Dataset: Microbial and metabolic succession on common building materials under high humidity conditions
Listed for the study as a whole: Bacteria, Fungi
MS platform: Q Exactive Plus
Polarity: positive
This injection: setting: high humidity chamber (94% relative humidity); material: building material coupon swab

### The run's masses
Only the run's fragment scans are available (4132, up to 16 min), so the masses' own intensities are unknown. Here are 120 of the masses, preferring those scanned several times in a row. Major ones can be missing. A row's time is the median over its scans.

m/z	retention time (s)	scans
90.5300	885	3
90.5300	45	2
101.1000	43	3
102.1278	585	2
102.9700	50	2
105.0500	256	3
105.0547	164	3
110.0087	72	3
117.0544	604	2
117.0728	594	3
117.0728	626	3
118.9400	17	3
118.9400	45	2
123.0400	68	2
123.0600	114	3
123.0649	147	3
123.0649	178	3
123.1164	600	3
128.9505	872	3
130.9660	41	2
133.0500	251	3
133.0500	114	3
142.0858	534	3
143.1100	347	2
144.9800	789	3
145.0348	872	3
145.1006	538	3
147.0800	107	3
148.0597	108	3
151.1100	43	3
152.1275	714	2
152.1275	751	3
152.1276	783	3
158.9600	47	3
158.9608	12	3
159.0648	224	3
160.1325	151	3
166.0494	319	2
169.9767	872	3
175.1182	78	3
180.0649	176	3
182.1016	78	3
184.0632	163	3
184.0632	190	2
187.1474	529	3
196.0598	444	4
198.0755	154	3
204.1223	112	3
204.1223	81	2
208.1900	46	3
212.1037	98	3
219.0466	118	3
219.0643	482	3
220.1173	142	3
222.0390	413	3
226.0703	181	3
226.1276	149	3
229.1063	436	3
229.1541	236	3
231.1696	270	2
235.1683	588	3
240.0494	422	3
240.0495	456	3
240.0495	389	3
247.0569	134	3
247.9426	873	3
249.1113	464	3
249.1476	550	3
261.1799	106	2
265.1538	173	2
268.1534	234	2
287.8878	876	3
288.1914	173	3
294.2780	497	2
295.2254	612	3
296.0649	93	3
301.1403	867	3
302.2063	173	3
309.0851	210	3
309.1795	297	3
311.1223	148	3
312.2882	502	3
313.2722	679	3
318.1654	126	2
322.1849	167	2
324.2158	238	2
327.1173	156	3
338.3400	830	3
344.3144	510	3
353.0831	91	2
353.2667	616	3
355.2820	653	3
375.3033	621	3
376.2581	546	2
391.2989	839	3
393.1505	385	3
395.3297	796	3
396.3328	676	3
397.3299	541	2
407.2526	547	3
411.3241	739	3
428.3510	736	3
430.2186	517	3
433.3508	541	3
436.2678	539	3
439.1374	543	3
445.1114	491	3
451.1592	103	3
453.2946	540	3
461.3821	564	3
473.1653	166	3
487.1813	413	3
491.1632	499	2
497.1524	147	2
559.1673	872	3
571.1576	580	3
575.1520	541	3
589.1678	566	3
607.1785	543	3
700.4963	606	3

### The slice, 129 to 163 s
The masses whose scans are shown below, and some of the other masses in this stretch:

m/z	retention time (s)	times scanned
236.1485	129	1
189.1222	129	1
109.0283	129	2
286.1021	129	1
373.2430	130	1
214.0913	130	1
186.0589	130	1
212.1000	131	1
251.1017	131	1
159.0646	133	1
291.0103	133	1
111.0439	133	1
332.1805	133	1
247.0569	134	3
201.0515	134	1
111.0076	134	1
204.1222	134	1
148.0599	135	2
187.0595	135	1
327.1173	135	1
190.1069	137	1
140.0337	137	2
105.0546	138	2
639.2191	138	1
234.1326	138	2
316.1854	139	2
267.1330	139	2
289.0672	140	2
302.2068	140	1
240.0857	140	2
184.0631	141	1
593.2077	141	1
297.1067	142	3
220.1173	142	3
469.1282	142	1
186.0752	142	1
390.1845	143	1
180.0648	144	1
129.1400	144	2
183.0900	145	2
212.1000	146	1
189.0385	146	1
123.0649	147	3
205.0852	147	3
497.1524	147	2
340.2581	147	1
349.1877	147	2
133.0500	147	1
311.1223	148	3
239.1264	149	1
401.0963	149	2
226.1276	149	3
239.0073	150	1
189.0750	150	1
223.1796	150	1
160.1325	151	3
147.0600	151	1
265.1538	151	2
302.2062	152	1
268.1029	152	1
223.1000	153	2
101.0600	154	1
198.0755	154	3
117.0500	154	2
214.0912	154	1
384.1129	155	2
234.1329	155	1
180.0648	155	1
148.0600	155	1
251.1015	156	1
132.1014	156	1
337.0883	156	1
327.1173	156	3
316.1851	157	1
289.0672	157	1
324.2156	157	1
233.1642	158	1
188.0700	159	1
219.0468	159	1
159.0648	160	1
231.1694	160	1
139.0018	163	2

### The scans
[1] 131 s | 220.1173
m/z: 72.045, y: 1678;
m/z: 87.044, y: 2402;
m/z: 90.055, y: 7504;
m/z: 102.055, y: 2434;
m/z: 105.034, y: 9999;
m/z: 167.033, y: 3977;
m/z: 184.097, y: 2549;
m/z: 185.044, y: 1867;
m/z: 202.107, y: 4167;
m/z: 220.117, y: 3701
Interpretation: Ion C9H18NO5+, likely [M+H]+ of C9H17NO5; structure open.
Chance of each structure for C9H17NO5 [M+H]+: pantothenic acid, CC(C)(CO)C(O)C(=O)NCCC(=O)O (0.13); something else (0.87)
Peak assignments: 220.117 precursor; 202.107 C9H16NO4+ (loss of H2O); 184.097 C9H14NO3+ (loss of 2 H2O); 105.034 C7H5O+; 102.055 C4H8NO2+; 90.055 C3H8NO2+; 87.044 C4H7O2+; 72.045 C3H6NO+

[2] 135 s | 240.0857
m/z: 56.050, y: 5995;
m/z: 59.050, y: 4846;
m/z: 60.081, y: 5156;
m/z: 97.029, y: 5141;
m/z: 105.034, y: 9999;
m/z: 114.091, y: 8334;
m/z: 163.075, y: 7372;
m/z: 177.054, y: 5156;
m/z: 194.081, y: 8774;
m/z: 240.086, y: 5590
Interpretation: Ion C11H14NO5+, likely [M+H]+ of C11H13NO5; structure open.
Peak assignments: 240.086 precursor; 194.081 C10H12NO3+ (loss of CH2O2); 177.054 C10H9O3+ (loss of CH5NO2); 163.075 C10H11O2+ (loss of CH3NO3); 105.034 C7H5O+; 97.029 C5H5O2+; 60.081 C3H10N+; 59.050 C3H7O+; 56.050 C3H6N+

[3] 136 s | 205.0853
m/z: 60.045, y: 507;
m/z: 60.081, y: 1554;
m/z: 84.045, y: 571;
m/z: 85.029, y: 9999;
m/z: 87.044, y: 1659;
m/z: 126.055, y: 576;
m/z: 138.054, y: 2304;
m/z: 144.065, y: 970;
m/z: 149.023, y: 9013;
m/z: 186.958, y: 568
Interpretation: Ion formula C12H13O3+; adduct and structure open.
Chance of each structure for C12H14O4 [M+H-H2O]+: Monobutyl phthalate, CCCCOC(=O)c1ccccc1C(=O)O (0.27); Diethyl phthalate, CCOC(=O)c1ccccc1C(=O)OCC (0.06); something else (0.67)
Peak assignments: 149.023 C8H5O3+ (loss of C4H8); 87.044 C4H7O2+; 85.029 C4H5O2+

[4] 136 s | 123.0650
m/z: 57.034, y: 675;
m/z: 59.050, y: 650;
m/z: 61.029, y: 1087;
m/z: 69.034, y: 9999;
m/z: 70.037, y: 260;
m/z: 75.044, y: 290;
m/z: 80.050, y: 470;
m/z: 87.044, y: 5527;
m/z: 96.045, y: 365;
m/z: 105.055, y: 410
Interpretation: Erythritol, C4H10O4, [M+H]+, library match (level 2). SMILES OCC(O)C(O)CO. Compound class: Organic oxygen compounds > Organooxygen compounds.
Peak assignments: 105.055 C4H9O3+ (loss of H2O); 87.044 C4H7O2+ (loss of 2 H2O); 69.034 C4H5O+ (loss of 3 H2O); 61.029 C2H5O2+ (loss of C2H6O2); 59.050 C3H7O+ (loss of CH2O2 + H2O); 57.034 C3H5O+

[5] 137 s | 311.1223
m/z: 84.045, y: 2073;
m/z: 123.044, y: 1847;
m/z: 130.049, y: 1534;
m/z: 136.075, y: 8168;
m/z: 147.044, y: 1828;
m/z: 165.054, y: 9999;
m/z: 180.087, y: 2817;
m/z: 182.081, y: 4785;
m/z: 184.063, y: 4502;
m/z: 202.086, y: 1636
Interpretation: [M+H]+ of C14H18N2O6. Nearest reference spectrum Glutamyltyrosine, NC(CCC(O)=NC(Cc1ccc(O)cc1)C(=O)O)C(=O)O; the fit is partial, so an isomer is as likely. (Organic acids and derivatives > Carboxylic acids and derivatives).
Peak assignments: 202.086 C12H12NO2+; 182.081 C9H12NO3+; 165.054 C9H9O3+; 147.044 C9H7O2+; 136.075 C8H10NO+; 130.049 C5H8NO3+; 123.044 C7H7O2+; 84.045 C4H6NO+

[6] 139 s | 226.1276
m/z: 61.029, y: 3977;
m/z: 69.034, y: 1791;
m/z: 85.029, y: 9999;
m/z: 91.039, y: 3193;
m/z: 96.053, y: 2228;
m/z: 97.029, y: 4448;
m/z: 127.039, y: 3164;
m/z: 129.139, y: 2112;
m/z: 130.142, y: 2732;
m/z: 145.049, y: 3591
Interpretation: Tentatively Eleutheroside C, CCOC1OC(CO)C(O)C(O)C1O or a related isomer (C8H16O6, [M+NH4]+). Class: Organooxygen compounds.
Peak assignments: 145.049 C6H9O4+; 127.039 C6H7O3+; 97.029 C5H5O2+; 91.039 C3H7O3+; 85.029 C4H5O2+; 69.034 C4H5O+; 61.029 C2H5O2+

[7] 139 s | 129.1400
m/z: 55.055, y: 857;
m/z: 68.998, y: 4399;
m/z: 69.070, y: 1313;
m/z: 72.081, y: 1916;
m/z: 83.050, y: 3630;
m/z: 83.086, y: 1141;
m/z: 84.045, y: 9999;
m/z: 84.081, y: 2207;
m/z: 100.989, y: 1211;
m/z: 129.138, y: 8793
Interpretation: Low-mass fragments fit 84.081 C5H10N+, 83.086 C6H11+, 72.081 C4H10N+, 69.070 C5H9+.

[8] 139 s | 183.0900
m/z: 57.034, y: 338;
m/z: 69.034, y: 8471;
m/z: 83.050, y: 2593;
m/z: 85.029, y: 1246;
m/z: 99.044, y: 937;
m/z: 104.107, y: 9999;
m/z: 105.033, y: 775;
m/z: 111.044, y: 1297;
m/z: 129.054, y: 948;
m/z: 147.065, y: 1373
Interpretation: Low-mass fragments fit 111.044 C6H7O2+, 104.107 C5H14NO+.

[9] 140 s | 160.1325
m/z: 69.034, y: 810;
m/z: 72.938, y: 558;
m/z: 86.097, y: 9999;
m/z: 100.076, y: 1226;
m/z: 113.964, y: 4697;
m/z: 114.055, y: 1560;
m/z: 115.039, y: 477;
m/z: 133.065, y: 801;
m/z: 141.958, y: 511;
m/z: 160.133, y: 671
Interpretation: Ion formula C8H18NO2+; adduct and structure open.
Peak assignments: 160.133 precursor; 100.076 C5H10NO+ (loss of C3H8O); 86.097 C5H12N+ (loss of C3H6O2); 69.034 C4H5O+

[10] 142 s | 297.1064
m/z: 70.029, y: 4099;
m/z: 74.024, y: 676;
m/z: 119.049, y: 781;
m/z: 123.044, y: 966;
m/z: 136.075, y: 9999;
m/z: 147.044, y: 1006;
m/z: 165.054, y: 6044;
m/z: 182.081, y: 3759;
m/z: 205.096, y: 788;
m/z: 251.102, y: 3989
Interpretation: Ion formula C13H17N2O6+; adduct and structure open.
Peak assignments: 251.102 C12H15N2O4+ (loss of CH2O2); 182.081 C9H12NO3+; 165.054 C9H9O3+; 147.044 C9H7O2+; 136.075 C8H10NO+; 123.044 C7H7O2+; 119.049 C8H7O+; 74.024 C2H4NO2+; 70.029 C3H4NO+

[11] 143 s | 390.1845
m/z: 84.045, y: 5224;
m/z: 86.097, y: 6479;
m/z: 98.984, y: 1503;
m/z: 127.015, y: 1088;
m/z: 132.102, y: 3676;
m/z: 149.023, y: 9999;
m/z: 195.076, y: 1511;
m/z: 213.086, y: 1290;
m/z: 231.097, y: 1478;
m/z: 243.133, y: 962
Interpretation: Low-mass fragments fit 132.102 C6H14NO2+, 86.097 C5H12N+, 84.045 C4H6NO+.

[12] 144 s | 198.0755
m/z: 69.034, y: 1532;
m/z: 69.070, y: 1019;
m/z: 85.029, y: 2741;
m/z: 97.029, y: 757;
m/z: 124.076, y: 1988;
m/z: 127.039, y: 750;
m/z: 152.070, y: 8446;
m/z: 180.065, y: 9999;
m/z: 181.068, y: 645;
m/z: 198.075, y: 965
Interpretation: Ion C9H12NO4+, likely [M+H]+ of C9H11NO4; structure open.
Peak assignments: 198.075 precursor; 180.065 C9H10NO3+ (loss of H2O); 152.070 C8H10NO2+ (loss of CH2O2); 127.039 C6H7O3+ (loss of C3H5NO); 124.076 C7H10NO+ (loss of C2H2O3); 97.029 C5H5O2+; 85.029 C4H5O2+; 69.070 C5H9+; 69.034 C4H5O+

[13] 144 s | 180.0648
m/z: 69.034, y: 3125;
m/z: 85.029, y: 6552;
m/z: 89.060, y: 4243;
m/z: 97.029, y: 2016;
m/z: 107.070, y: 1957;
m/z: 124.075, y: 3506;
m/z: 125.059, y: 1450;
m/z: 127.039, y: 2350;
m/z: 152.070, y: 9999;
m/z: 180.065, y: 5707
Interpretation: Ion formula C9H10NO3+; adduct and structure open.
Peak assignments: 180.065 precursor; 152.070 C8H10NO2+ (loss of CO); 127.039 C6H7O3+ (loss of C3H3N); 125.059 C7H9O2+ (loss of C2HNO); 124.075 C7H10NO+ (loss of C2O2); 97.029 C5H5O2+ (loss of C4H5NO); 85.029 C4H5O2+ (loss of C5H5NO); 69.034 C4H5O+

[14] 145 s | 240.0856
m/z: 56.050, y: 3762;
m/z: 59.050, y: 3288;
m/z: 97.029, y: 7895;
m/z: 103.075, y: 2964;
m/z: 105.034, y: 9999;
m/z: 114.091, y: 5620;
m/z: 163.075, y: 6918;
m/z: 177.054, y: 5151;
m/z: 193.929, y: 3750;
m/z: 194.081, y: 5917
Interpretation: Ion C11H14NO5+, likely [M+H]+ of C11H13NO5; structure open.
Peak assignments: 194.081 C10H12NO3+ (loss of CH2O2); 177.054 C10H9O3+ (loss of CH5NO2); 163.075 C10H11O2+ (loss of CH3NO3); 105.034 C7H5O+; 103.075 C5H11O2+; 97.029 C5H5O2+; 59.050 C3H7O+; 56.050 C3H6N+

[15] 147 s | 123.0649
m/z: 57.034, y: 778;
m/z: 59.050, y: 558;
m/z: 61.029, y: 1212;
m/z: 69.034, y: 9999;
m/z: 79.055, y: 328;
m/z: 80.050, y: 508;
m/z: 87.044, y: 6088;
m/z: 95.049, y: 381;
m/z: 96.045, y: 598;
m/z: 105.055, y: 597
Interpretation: Erythritol, C4H10O4, [M+H]+, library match (level 2). SMILES OC(CO)C(O)CO. Belongs to Organic oxygen compounds / Organooxygen compounds.
Peak assignments: 105.055 C4H9O3+ (loss of H2O); 87.044 C4H7O2+ (loss of 2 H2O); 69.034 C4H5O+ (loss of 3 H2O); 61.029 C2H5O2+ (loss of C2H6O2); 59.050 C3H7O+ (loss of CH2O2 + H2O); 57.034 C3H5O+

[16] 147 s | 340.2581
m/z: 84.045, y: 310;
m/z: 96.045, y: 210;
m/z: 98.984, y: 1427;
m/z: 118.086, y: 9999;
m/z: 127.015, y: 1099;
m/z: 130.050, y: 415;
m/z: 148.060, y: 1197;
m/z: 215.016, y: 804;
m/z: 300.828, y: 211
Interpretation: Tentative composition C18H34N3O3+.
Peak assignments: 130.050 C5H8NO3+; 118.086 C5H12NO2+

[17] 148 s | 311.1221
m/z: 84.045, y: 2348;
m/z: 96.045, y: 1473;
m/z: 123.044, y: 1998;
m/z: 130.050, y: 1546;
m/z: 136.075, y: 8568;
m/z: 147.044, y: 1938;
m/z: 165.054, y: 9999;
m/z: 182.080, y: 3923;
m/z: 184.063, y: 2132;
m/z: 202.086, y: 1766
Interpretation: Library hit: Glutamyltyrosine; C14H18N2O6; [M+H]+; NC(CCC(O)=NC(Cc1ccc(O)cc1)C(=O)O)C(=O)O. Class: Organic acids and derivatives / Carboxylic acids and derivatives.
Peak assignments: 202.086 C12H12NO2+; 182.080 C9H12NO3+; 165.054 C9H9O3+; 147.044 C9H7O2+; 136.075 C8H10NO+ tyrosine immonium; 130.050 C5H8NO3+; 123.044 C7H7O2+; 84.045 C4H6NO+

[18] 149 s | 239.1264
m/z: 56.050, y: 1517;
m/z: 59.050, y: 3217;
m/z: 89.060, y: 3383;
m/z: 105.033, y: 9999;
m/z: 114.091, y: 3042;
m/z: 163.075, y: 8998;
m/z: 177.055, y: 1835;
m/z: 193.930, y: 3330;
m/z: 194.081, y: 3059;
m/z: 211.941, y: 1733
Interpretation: Ion C13H19O4+, likely [M+H]+ of C13H18O4; structure open.
Chance of each structure for C13H18O4 [M+H]+: 2-[2-(2-methoxyethoxy)ethoxy]-1-phenylethanone, COCCOCCOCC(=O)c1ccccc1 (0.14); 1-(2-hydroxypropoxy)propan-2-yl benzoate, CC(O)COCC(C)OC(=O)c1ccccc1 (0.09); something else (0.77)
Peak assignments: 177.055 C10H9O3+; 163.075 C10H11O2+ (loss of C3H8O2); 105.033 C7H5O+; 89.060 C4H9O2+; 59.050 C3H7O+

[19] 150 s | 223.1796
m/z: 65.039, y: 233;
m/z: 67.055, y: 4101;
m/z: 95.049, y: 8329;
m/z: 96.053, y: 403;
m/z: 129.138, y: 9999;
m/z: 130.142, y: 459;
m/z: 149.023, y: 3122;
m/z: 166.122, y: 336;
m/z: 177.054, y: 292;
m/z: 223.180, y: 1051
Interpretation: Ion C13H23N2O+, likely [M+H]+ of C13H22N2O; structure open.
Chance of each structure for C13H22N2O [M+H]+: Nigragillin, CC=CC=CC(=O)N1CC(C)N(C)CC1C (0.28); 1-(2,4,6-trimethylpiperazin-1-yl)hexa-2,4-dien-1-one, CC=CC=CC(=O)N1C(C)CN(C)CC1C (0.10); something else (0.62)
Peak assignments: 223.180 precursor; 129.138 C7H17N2+ (loss of C6H6O); 95.049 C6H7O+; 67.055 C5H7+

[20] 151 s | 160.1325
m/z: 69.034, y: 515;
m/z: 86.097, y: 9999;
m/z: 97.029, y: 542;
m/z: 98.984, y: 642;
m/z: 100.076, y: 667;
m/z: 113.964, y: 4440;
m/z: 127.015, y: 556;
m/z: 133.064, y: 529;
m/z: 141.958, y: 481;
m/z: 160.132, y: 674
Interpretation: Ion formula C8H18NO2+; adduct and structure open.
Peak assignments: 160.132 precursor; 100.076 C5H10NO+ (loss of C3H8O); 86.097 C5H12N+ (loss of C3H6O2); 69.034 C4H5O+

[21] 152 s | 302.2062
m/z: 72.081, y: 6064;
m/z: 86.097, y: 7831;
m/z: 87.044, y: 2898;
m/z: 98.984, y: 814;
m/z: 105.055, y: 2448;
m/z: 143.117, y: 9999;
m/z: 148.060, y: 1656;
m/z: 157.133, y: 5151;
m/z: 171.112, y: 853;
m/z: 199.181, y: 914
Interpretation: Ion C14H28N3O4+, likely [M+H]+ of C14H27N3O4; structure open.
Peak assignments: 199.181 C11H23N2O+; 171.112 C8H15N2O2+; 157.133 C8H17N2O+; 148.060 C5H10NO4+; 143.117 C7H15N2O+; 105.055 C4H9O3+; 87.044 C4H7O2+; 86.097 C5H12N+; 72.081 C4H10N+

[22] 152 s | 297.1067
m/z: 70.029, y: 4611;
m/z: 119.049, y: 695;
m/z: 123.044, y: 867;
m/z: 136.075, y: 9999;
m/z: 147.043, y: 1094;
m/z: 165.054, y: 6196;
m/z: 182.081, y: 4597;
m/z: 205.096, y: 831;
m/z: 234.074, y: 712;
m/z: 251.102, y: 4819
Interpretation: Ion formula C13H17N2O6+; adduct and structure open.
Peak assignments: 251.102 C12H15N2O4+ (loss of CH2O2); 205.096 C11H13N2O2+ (loss of C2H4O4); 182.081 C9H12NO3+; 165.054 C9H9O3+; 147.043 C9H7O2+; 136.075 C8H10NO+; 123.044 C7H7O2+; 119.049 C8H7O+; 70.029 C3H4NO+

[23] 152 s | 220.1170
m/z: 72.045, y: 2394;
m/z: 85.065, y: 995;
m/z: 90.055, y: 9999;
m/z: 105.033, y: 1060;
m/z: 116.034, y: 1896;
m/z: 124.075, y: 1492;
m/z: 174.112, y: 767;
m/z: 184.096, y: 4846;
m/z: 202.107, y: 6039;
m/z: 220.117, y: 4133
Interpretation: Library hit: pantothenic acid; C9H17NO5; [M+H]+; CC(C)(CO)C(O)C(=O)NCCC(=O)O. Stereochemistry is not determined. (Organooxygen compounds).
Peak assignments: 220.117 precursor; 202.107 C9H16NO4+ (loss of H2O); 184.096 C9H14NO3+ (loss of 2 H2O); 174.112 C8H16NO3+ (loss of CH2O2); 124.075 C7H10NO+; 116.034 C4H6NO3+; 90.055 C3H8NO2+; 85.065 C5H9O+; 72.045 C3H6NO+

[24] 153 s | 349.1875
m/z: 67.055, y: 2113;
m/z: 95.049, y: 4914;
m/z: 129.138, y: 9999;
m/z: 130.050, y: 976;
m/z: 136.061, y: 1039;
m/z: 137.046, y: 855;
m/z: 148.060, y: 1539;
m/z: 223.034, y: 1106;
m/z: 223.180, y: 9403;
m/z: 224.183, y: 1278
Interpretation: Low-mass fragments fit 137.046 C5H5N4O+, 130.050 C5H8NO3+, 129.138 C7H17N2+, 95.049 C6H7O+, 67.055 C5H7+.

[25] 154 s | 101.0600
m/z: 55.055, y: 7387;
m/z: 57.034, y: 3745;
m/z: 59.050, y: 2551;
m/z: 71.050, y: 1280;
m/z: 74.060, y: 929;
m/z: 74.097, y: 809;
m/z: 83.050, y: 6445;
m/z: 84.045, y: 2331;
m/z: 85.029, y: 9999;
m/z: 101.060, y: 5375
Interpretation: Ion C5H9O2+, likely [M+H]+ of C5H8O2; structure open.
Chance of each structure for C5H8O2 [M+H]+: Acetylacetone, CC(=O)CC(C)=O (0.35); 4-Oxopentanal, CC(=O)CCC=O (0.10); Glutaraldehyde, O=CCCCC=O (0.09); something else (0.46)
Peak assignments: 101.060 precursor; 85.029 C4H5O2+ (loss of CH4); 83.050 C5H7O+ (loss of H2O); 71.050 C4H7O+ (loss of CH2O); 59.050 C3H7O+ (loss of C2H2O); 57.034 C3H5O+ (loss of C2H4O); 55.055 C4H7+ (loss of CH2O2)

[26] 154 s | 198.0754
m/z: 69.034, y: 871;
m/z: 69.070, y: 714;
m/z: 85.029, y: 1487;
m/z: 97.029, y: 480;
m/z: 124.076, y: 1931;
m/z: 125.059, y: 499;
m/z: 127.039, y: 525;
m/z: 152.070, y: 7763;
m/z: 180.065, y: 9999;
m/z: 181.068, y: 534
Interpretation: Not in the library, but it fragments like Phloroglucinol (Oc1cc(O)cc(O)c1) offset by +71.0371 = +C3H5NO. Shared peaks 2, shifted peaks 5. Likely C9H11NO4, observed as [M+H]+. The link is tentative.
Peak assignments: 180.065 C9H10NO3+ (loss of H2O); 152.070 C8H10NO2+ (loss of CH2O2); 127.039 C6H7O3+ (loss of C3H5NO); 124.076 C7H10NO+ (loss of C2H2O3)

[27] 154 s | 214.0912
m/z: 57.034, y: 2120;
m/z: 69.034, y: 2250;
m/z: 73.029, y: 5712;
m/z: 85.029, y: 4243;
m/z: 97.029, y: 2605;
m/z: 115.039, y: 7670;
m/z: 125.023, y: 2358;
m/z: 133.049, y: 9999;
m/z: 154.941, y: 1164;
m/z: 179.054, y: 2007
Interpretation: Ion C6H16NO7+, likely [M+NH4]+ of C6H12O7; structure open.
Chance of each structure for C6H12O7 [M+NH4]+: Gluconic acid, O=C(O)C(O)C(O)C(O)C(O)CO (0.49); 1-(dioxiran-3-yl)pentane-1,2,3,4,5-pentol, OCC(O)C(O)C(O)C(O)C1OO1 (0.07); 2,3,4,4,5-pentahydroxyhexanoic acid, CC(O)C(O)(O)C(O)C(O)C(=O)O (0.06); 2,3,4,4,6-pentahydroxyhexanoic acid, O=C(O)C(O)C(O)C(O)(O)CCO (0.06); something else (0.32)
Peak assignments: 179.054 C6H11O6+ (loss of H2O + NH3); 133.049 C5H9O4+; 125.023 C6H5O3+; 115.039 C5H7O3+; 97.029 C5H5O2+; 85.029 C4H5O2+; 73.029 C3H5O2+; 69.034 C4H5O+; 57.034 C3H5O+

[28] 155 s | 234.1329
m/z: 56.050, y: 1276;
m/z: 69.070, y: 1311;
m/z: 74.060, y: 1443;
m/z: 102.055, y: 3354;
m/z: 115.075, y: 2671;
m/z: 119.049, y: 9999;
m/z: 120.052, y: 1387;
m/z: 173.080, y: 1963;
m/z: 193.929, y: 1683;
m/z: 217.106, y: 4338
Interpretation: Ion C10H20NO5+, likely [M+H]+ of C10H19NO5; structure open. Class: Carboxylic acids and derivatives.
Peak assignments: 217.106 C10H17O5+ (loss of NH3); 173.080 C8H13O4+ (loss of C2H7NO); 119.049 C8H7O+; 115.075 C6H11O2+; 102.055 C4H8NO2+; 74.060 C3H8NO+; 69.070 C5H9+; 56.050 C3H6N+

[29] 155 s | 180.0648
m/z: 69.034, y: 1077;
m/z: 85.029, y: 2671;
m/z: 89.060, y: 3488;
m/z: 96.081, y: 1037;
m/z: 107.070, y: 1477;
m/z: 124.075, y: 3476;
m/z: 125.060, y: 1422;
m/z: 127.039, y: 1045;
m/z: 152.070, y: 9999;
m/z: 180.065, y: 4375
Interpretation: Elutes with scan 12, and together they fit one molecule, C9H11NO4, as [M+H]+ there and [M+H-H2O]+ here. That would make the ion C9H10NO3+.
Peak assignments: 180.065 precursor; 152.070 C8H10NO2+ (loss of CO); 127.039 C6H7O3+ (loss of C3H3N); 125.060 C7H9O2+ (loss of C2HNO); 124.075 C7H10NO+ (loss of C2O2); 96.081 C6H10N+ (loss of C3O3); 85.029 C4H5O2+ (loss of C5H5NO); 69.034 C4H5O+

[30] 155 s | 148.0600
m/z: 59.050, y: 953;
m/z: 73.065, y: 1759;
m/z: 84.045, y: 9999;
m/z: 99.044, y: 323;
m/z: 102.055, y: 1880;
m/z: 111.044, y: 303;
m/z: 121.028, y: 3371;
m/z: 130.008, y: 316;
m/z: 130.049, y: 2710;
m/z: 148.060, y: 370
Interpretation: Ion formula C5H10NO4+; adduct and structure open. Class: Carboxylic acids and derivatives.
Peak assignments: 148.060 precursor; 130.049 C5H8NO3+ (loss of H2O); 102.055 C4H8NO2+ (loss of CH2O2); 84.045 C4H6NO+ (loss of CH2O2 + H2O); 73.065 C4H9O+ (loss of CHNO3); 59.050 C3H7O+ (loss of C2H3NO3)

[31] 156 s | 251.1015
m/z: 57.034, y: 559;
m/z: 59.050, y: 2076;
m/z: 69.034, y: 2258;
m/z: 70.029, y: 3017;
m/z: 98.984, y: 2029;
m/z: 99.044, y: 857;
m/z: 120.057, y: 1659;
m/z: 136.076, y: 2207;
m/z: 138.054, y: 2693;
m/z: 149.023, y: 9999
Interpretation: Ion formula C12H15N2O4+; adduct and structure open.
Peak assignments: 149.023 C8H5O3+; 138.054 C7H8NO2+; 136.076 C8H10NO+; 120.057 C8H8O+•; 99.044 C5H7O2+; 70.029 C3H4NO+; 69.034 C4H5O+; 59.050 C3H7O+; 57.034 C3H5O+

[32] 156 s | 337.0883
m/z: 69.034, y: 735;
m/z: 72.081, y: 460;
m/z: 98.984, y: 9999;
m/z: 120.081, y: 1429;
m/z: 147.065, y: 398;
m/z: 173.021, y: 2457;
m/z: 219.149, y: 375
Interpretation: Low-mass fragments fit 120.081 C8H10N+, 69.034 C4H5O+.

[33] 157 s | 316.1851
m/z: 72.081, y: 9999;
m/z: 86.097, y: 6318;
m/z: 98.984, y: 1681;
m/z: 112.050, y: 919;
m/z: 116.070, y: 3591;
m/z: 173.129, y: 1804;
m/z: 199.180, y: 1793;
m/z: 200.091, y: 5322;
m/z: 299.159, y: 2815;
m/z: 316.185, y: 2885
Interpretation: Ion C14H26N3O5+, likely [M+H]+ of C14H25N3O5; structure open. Class: Carboxylic acids and derivatives.
Chance of each structure for C14H25N3O5 [M+H]+: CC(C)CC(NC(=O)C1OC1C(=O)O)C(=O)NCCCCN (0.37); CCC(C)C(NC(=O)C1OC1C(=O)O)C(=O)NCCCCN (0.11); something else (0.52)
Peak assignments: 316.185 precursor; 299.159 C14H23N2O5+ (loss of NH3); 200.091 C9H14NO4+; 199.180 C11H23N2O+; 173.129 C8H17N2O2+; 116.070 C5H10NO2+; 112.050 C4H6N3O+; 86.097 C5H12N+; 72.081 C4H10N+

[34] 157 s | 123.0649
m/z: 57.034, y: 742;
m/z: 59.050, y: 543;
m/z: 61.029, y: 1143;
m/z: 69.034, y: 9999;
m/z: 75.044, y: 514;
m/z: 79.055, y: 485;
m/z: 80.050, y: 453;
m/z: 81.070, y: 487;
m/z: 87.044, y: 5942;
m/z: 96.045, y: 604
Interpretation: [M+H]+, C4H10O4, OCC(O)C(O)CO, Erythritol [level 2]. (Organic oxygen compounds / Organooxygen compounds).
Peak assignments: 87.044 C4H7O2+ (loss of 2 H2O); 69.034 C4H5O+ (loss of 3 H2O); 61.029 C2H5O2+ (loss of C2H6O2); 59.050 C3H7O+ (loss of CH2O2 + H2O); 57.034 C3H5O+

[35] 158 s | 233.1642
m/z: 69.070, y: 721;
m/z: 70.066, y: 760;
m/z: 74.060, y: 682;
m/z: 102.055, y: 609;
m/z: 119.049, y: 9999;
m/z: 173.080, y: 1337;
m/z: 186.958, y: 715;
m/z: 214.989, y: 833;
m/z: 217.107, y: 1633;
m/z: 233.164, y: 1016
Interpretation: Tentative composition C14H21N2O+.
Peak assignments: 233.164 precursor; 119.049 C8H7O+; 74.060 C3H8NO+; 70.066 C4H8N+; 69.070 C5H9+

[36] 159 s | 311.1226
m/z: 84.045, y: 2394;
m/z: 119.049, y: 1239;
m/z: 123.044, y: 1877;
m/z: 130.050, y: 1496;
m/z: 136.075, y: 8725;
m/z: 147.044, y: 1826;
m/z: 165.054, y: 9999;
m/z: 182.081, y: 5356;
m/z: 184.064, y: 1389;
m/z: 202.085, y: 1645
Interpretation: Neutral formula C14H18N2O6 ([M+H]+); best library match Glutamyltyrosine, SMILES O=C(O)C(Cc1ccc(O)cc1)N=C(O)CCC(N)C(=O)O. Class: Carboxylic acids and derivatives.
Peak assignments: 202.085 C12H12NO2+; 182.081 C9H12NO3+; 165.054 C9H9O3+; 147.044 C9H7O2+; 136.075 C8H10NO+ tyrosine immonium; 130.050 C5H8NO3+; 123.044 C7H7O2+; 119.049 C8H7O+; 84.045 C4H6NO+

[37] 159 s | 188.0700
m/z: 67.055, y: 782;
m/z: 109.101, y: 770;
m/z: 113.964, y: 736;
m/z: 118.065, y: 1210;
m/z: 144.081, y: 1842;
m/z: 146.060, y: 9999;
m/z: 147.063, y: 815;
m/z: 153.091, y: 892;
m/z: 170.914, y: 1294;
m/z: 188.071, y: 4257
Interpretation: Ion formula C11H10NO2+; adduct and structure open.
Peak assignments: 188.071 precursor; 146.060 C9H8NO+ (loss of C2H2O); 144.081 C10H10N+ (loss of CO2); 118.065 C8H8N+ (loss of C3H2O2); 67.055 C5H7+

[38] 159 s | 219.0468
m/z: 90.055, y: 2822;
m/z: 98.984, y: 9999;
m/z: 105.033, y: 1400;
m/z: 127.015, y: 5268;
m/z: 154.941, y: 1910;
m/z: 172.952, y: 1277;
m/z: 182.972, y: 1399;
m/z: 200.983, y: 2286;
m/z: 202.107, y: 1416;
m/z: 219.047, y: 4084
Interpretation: No annotation.

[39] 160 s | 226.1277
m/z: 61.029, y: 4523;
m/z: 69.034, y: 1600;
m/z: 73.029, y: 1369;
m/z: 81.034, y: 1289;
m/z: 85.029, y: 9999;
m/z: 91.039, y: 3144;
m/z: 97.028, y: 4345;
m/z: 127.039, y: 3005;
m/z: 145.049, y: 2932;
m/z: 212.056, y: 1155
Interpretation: Ion formula C8H20NO6+; adduct and structure open. Class: Organooxygen compounds.
Peak assignments: 145.049 C6H9O4+; 127.039 C6H7O3+; 97.028 C5H5O2+; 91.039 C3H7O3+; 85.029 C4H5O2+; 81.034 C5H5O+; 73.029 C3H5O2+; 69.034 C4H5O+; 61.029 C2H5O2+

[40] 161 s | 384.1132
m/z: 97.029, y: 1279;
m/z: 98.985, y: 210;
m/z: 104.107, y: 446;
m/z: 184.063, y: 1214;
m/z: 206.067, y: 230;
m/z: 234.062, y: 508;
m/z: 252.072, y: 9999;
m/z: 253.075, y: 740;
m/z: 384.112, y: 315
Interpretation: Formula C14H17N5O8, ion [M+H]+. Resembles S-N6-succinyladenosine (O=C(O)CC(Nc1ncnc2c1ncn2C1OC(CO)C(O)C1O)C(=O)O) but not peak for peak; possibly an isomer. Compound class: Nucleosides, nucleotides, and analogues / Purine nucleosides.
Peak assignments: 384.112 precursor; 252.072 C9H10N5O4+; 234.062 C9H8N5O3+; 206.067 C8H8N5O2+

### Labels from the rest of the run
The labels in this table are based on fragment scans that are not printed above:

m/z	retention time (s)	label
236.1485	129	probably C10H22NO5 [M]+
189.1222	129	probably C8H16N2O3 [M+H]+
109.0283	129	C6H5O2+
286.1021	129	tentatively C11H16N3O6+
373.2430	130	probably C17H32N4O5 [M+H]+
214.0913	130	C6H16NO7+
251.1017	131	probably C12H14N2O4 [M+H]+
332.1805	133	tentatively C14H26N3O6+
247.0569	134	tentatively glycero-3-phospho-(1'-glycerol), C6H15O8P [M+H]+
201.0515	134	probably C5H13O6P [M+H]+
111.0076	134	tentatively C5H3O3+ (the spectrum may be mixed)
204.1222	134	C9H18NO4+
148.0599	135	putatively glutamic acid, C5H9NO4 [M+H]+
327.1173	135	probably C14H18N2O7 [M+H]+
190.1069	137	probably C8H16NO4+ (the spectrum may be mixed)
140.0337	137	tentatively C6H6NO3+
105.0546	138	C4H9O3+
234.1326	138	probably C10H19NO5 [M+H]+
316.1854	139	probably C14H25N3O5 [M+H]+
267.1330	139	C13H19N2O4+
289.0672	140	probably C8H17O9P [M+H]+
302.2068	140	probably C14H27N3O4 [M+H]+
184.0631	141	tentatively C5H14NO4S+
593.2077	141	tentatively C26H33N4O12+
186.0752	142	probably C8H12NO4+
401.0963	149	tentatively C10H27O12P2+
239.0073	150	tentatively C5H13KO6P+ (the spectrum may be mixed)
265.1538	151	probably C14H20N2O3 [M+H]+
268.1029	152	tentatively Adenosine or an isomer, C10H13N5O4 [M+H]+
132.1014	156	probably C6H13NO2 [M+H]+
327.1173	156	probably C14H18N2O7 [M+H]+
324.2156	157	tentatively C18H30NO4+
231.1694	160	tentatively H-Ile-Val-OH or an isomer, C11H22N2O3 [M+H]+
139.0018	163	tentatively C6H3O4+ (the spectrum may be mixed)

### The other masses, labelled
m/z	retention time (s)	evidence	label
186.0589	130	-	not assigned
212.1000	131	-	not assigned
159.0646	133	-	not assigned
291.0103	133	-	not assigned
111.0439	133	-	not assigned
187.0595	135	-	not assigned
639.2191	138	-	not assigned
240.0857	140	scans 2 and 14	probably C11H13NO5 [M+H]+
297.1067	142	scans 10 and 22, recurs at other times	C13H17N2O6+ (perhaps background, or a peak's tail)
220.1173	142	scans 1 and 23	putatively pantothenic acid, C9H17NO5 [M+H]+
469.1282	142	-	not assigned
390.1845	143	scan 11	not assigned
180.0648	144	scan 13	C9H10NO3+
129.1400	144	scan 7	not assigned
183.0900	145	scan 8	not assigned
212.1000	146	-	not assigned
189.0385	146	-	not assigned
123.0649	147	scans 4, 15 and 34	putatively Erythritol, C4H10O4 [M+H]+
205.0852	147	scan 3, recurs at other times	C12H13O3+ (perhaps background, or a peak's tail)
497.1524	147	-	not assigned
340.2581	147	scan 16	tentatively C18H34N3O3+
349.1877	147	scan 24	not assigned
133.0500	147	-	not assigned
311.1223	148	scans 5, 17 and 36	putatively Glutamyltyrosine, C14H18N2O6 [M+H]+
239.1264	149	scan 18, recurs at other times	probably C13H18O4 [M+H]+ (perhaps background, or a peak's tail)
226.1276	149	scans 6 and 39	tentatively Eleutheroside C or an isomer, C8H16O6 [M+NH4]+
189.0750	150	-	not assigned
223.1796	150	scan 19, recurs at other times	probably C13H22N2O [M+H]+ (perhaps background, or a peak's tail)
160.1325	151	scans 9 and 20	C8H18NO2+
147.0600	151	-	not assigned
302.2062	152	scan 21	probably C14H27N3O4 [M+H]+
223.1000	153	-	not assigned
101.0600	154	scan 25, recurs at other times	probably C5H8O2 [M+H]+ (perhaps background, or a peak's tail)
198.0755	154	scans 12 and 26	probably C9H11NO4 [M+H]+
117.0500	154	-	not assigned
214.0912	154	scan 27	probably C6H12O7 [M+NH4]+
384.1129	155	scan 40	tentatively S-N6-succinyladenosine or an isomer, C14H17N5O8 [M+H]+
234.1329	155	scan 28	probably C10H19NO5 [M+H]+
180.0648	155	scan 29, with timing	probably [M+H-H2O]+ of the molecule that gives 198.0755 (C9H11NO4)
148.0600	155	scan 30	C5H10NO4+
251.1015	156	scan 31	C12H15N2O4+
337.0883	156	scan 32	not assigned
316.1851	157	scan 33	probably C14H25N3O5 [M+H]+
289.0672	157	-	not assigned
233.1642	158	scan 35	tentatively C14H21N2O+
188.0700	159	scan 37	C11H10NO2+
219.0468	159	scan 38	not assigned
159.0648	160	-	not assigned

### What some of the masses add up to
- At 154 s, 2 masses probably come from one molecule, C9H11NO4: 198.0755 [M+H]+ and 180.0648 [M+H-H2O]+.